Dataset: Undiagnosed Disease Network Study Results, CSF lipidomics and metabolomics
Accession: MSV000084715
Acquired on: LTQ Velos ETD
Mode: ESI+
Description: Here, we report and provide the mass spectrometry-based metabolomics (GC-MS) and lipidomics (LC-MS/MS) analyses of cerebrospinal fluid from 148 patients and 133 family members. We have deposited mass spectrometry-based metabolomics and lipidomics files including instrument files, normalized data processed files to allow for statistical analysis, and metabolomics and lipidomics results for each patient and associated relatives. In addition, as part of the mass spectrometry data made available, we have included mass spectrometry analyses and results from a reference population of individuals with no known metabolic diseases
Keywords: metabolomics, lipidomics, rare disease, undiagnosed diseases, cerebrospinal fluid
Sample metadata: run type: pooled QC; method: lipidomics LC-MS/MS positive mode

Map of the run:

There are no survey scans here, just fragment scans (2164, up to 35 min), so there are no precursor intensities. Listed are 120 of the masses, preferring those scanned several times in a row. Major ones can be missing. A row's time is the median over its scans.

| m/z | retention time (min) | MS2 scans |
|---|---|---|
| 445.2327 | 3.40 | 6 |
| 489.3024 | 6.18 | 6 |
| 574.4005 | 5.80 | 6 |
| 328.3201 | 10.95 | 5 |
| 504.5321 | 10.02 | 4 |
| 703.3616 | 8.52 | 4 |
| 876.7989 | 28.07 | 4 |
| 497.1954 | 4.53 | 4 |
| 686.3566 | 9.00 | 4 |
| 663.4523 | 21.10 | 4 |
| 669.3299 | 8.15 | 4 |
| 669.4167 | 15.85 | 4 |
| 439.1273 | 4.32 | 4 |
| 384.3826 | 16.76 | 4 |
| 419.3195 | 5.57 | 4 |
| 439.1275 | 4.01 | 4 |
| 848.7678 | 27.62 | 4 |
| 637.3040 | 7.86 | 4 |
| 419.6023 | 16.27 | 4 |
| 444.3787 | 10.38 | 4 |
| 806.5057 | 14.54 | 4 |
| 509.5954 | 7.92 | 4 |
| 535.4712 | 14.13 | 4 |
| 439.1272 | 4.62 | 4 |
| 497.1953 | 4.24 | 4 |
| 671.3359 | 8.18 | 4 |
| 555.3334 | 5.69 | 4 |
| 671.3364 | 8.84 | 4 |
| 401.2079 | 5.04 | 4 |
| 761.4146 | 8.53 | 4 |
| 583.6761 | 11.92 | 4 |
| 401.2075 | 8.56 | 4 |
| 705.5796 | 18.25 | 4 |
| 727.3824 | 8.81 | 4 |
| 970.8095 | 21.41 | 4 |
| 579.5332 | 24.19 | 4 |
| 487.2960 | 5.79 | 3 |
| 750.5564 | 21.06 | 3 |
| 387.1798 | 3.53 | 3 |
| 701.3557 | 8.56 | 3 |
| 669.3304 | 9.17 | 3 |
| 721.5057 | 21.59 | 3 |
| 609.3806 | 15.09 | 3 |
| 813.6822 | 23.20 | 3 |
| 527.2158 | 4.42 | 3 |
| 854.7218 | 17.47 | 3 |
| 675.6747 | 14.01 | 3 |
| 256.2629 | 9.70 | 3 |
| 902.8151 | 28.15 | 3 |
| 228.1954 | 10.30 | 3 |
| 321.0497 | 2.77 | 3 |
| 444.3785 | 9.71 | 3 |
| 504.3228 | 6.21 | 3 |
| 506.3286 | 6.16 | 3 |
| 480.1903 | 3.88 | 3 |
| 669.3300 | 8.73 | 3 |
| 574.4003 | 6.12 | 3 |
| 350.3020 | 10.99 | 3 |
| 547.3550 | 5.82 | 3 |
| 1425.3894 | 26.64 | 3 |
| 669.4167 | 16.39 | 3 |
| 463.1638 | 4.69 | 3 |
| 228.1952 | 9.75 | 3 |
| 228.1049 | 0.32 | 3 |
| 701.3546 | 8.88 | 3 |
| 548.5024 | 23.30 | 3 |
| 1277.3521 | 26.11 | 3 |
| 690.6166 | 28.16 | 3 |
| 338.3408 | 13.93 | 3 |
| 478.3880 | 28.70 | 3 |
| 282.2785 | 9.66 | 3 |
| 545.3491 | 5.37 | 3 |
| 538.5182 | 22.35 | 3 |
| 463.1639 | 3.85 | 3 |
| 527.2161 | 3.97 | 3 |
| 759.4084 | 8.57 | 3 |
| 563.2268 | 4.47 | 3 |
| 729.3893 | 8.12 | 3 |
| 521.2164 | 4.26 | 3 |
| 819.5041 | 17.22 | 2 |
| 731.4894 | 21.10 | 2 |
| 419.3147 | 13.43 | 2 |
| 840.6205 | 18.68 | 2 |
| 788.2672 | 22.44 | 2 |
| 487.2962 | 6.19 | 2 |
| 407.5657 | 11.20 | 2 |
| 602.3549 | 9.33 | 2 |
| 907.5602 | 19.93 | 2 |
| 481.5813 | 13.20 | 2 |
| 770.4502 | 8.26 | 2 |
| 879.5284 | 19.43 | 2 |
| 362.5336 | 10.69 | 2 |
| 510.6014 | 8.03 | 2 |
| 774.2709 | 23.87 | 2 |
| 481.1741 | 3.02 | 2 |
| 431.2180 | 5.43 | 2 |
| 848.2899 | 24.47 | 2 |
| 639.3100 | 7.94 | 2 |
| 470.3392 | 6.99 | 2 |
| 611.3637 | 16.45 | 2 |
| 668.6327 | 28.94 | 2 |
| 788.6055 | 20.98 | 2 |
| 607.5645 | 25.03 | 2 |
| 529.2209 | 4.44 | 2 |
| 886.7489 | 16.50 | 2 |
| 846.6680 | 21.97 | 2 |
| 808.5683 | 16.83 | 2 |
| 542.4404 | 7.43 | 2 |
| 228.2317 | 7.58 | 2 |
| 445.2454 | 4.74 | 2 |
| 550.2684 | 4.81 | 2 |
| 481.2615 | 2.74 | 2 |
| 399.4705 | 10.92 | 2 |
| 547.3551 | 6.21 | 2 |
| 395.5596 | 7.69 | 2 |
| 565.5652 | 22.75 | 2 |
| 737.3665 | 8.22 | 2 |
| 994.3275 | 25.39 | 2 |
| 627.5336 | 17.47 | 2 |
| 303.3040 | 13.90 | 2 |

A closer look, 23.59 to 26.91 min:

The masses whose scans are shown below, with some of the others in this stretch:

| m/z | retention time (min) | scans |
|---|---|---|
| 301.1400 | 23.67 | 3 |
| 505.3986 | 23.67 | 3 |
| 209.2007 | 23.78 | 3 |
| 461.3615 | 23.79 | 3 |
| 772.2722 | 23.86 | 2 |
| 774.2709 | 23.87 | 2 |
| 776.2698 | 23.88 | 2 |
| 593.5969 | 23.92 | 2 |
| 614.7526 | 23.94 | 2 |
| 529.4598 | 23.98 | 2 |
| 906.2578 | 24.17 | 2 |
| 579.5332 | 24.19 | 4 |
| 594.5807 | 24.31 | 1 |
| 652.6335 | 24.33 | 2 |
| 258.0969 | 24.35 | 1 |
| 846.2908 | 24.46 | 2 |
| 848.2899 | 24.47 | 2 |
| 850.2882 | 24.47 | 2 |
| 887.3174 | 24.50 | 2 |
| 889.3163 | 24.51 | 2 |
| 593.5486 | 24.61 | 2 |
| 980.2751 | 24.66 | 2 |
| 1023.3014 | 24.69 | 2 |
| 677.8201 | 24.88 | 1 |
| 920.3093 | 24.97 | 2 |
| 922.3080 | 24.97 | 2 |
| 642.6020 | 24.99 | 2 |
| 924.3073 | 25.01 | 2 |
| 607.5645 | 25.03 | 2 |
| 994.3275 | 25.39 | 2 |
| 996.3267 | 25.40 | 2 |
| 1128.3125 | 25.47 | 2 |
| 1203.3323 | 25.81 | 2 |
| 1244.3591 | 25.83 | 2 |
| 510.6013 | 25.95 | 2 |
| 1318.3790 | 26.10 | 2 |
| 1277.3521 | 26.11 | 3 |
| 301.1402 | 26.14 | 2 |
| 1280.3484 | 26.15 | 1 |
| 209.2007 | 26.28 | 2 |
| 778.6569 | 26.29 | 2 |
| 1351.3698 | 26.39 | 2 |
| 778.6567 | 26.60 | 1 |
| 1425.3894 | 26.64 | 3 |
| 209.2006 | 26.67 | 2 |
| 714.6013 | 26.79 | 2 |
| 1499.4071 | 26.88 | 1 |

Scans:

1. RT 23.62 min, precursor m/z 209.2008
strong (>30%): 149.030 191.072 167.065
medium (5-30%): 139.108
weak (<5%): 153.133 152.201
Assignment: The ion is C13H25N2+. A better scan would help confirm this. Much of the strong signal is not assigned to this ion.

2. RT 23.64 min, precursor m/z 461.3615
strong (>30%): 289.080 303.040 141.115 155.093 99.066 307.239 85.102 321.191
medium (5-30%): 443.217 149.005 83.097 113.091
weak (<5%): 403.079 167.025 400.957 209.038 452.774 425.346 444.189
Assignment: The ion is C29H49O4+. A better scan would help confirm this. Much of the strong signal is not assigned to this ion.

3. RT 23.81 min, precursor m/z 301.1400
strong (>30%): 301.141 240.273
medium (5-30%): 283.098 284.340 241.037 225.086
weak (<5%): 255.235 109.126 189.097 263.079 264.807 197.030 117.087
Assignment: Ion formula probably C16H22NaO4+. A better scan would help confirm this.

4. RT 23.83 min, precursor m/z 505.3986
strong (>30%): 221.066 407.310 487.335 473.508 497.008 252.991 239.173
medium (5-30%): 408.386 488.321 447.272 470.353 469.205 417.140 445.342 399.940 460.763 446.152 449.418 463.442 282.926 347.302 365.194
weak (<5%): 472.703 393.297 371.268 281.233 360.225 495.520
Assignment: Ion formula probably C30H53N2O4+. A better scan would help confirm this. Much of the strong signal is not assigned to this ion.

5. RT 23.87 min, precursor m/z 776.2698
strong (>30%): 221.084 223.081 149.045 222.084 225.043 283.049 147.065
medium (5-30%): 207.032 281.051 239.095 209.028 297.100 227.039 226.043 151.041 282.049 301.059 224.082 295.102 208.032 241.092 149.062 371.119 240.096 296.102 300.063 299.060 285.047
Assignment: Reads as siloxane background ion. (p = 0.95)

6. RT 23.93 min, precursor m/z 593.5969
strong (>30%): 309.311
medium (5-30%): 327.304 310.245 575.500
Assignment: Ion formula probably C38H77N2O2+. A better scan would help confirm this. Much of the strong signal is not assigned to this ion.

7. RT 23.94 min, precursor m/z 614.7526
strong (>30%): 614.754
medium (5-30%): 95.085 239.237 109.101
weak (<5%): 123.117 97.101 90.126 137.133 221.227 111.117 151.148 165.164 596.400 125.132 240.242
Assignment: Small ions: 165.164 C12H21+, 151.148 C11H19+, 137.133 C10H17+, 125.132 C9H17+, 123.117 C9H15+, 111.117 C8H15+, 109.101 C8H13+, 97.101 C7H13+, 95.085 C7H11+. No formula scored well. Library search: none.

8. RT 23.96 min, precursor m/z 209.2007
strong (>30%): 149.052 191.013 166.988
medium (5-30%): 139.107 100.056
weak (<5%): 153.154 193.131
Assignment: The ion is C13H25N2+. A better scan would help confirm this. Much of the strong signal is not assigned to this ion.

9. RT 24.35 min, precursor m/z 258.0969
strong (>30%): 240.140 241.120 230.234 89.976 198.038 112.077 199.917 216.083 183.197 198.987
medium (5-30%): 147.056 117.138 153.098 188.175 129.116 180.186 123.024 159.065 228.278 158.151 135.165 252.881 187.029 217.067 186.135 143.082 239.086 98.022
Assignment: Small ions: 159.065 C7H11O4+. No formula scored well. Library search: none.

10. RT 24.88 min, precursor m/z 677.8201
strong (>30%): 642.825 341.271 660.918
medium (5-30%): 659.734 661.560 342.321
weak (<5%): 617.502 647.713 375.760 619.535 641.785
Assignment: Reads as inorganic or metal-containing ion. (p = 0.65)

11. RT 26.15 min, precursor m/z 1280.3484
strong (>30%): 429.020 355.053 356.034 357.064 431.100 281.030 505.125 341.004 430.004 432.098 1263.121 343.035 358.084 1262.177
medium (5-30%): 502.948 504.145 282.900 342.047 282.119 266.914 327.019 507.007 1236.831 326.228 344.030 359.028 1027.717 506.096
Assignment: Reads as siloxane background ion. A better scan would help confirm this. (p = 0.93)

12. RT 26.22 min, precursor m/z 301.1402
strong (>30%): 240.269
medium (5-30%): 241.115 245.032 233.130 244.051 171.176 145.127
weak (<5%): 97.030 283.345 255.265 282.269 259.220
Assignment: Ion formula probably C16H22NaO4+. A better scan would help confirm this.

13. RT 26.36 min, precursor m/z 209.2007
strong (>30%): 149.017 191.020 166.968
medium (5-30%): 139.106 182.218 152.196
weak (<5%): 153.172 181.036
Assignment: The ion is C13H25N2+. A better scan would help confirm this. Much of the strong signal is not assigned to this ion.

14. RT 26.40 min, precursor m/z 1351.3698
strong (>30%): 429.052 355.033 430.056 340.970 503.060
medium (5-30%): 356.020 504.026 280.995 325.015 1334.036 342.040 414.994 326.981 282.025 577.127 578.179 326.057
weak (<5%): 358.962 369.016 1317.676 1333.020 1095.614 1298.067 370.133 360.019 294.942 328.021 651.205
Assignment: Reads as siloxane background ion. A better scan would help confirm this. (p = 0.93)

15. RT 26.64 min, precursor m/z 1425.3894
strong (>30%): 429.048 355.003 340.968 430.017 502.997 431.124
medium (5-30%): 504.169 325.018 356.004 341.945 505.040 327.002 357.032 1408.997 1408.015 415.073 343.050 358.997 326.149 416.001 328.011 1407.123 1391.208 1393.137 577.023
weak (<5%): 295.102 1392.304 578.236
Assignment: Reads as siloxane background ion. A better scan would help confirm this. (p = 0.93)

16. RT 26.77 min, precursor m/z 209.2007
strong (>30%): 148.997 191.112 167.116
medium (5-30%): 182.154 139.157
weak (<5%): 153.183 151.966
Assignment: The ion is C13H25N2+. A better scan would help confirm this. Much of the strong signal is not assigned to this ion.

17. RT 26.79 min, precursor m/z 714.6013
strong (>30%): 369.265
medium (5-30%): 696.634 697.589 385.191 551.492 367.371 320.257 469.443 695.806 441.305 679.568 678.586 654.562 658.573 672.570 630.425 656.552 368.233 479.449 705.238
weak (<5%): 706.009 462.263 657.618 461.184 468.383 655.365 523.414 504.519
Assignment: Ion formula probably C45H80NO5+.

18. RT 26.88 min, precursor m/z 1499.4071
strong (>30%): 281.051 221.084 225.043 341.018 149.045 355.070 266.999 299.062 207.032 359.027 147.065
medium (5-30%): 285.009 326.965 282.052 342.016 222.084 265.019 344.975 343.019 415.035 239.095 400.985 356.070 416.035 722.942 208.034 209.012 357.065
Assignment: Small ions: 149.045 C5H9O5+, 147.065 C6H11O4+. No formula scored well. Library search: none.

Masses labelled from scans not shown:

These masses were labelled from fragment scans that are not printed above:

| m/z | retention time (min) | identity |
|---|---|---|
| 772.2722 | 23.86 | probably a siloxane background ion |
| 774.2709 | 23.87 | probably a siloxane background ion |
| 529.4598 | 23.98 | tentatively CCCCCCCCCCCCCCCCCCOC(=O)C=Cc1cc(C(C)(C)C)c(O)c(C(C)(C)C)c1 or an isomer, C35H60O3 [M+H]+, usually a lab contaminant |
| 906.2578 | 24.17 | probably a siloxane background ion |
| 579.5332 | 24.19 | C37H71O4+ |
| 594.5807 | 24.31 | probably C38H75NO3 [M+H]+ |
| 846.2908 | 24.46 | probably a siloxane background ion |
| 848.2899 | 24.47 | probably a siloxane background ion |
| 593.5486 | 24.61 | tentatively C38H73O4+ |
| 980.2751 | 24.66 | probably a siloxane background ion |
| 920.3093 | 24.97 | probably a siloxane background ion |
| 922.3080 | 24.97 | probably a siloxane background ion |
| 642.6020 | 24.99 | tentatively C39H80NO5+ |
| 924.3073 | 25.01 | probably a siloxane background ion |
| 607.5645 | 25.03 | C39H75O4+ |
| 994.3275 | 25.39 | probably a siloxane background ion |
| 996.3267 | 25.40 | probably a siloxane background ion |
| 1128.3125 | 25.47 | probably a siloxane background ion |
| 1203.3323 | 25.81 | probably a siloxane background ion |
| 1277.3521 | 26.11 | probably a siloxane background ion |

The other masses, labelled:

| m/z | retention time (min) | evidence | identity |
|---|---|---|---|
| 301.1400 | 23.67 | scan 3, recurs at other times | tentatively C16H22NaO4+ (perhaps background, or a peak's tail) |
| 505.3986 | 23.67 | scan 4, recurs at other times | tentatively C30H53N2O4+ (the spectrum may be mixed) (perhaps background, or a peak's tail) |
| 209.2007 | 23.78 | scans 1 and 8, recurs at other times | probably C13H25N2+ (the spectrum may be mixed) (perhaps background, or a peak's tail) |
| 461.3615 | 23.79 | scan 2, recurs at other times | probably C29H49O4+ (the spectrum may be mixed) (perhaps background, or a peak's tail) |
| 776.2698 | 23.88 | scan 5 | probably a siloxane background ion |
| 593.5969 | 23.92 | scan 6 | tentatively C38H77N2O2+ (the spectrum may be mixed) |
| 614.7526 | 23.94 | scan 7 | not assigned |
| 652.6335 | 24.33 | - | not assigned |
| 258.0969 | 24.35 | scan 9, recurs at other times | not assigned (perhaps background, or a peak's tail) |
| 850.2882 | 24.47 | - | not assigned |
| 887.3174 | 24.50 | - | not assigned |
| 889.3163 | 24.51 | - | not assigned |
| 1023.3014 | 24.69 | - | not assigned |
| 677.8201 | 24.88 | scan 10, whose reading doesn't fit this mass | not assigned |
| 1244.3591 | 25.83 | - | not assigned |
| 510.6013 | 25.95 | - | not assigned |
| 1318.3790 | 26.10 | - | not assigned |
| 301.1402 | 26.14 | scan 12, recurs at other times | tentatively C16H22NaO4+ (perhaps background, or a peak's tail) |
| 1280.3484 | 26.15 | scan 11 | probably a siloxane background ion |
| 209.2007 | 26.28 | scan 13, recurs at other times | probably C13H25N2+ (the spectrum may be mixed) (perhaps background, or a peak's tail) |
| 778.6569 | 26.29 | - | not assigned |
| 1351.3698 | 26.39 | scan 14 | probably a siloxane background ion |
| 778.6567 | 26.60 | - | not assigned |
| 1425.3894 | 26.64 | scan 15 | probably a siloxane background ion |
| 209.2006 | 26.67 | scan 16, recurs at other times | probably C13H25N2+ (the spectrum may be mixed) (perhaps background, or a peak's tail) |
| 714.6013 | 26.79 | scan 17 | tentatively C45H80NO5+ |
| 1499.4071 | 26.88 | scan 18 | not assigned |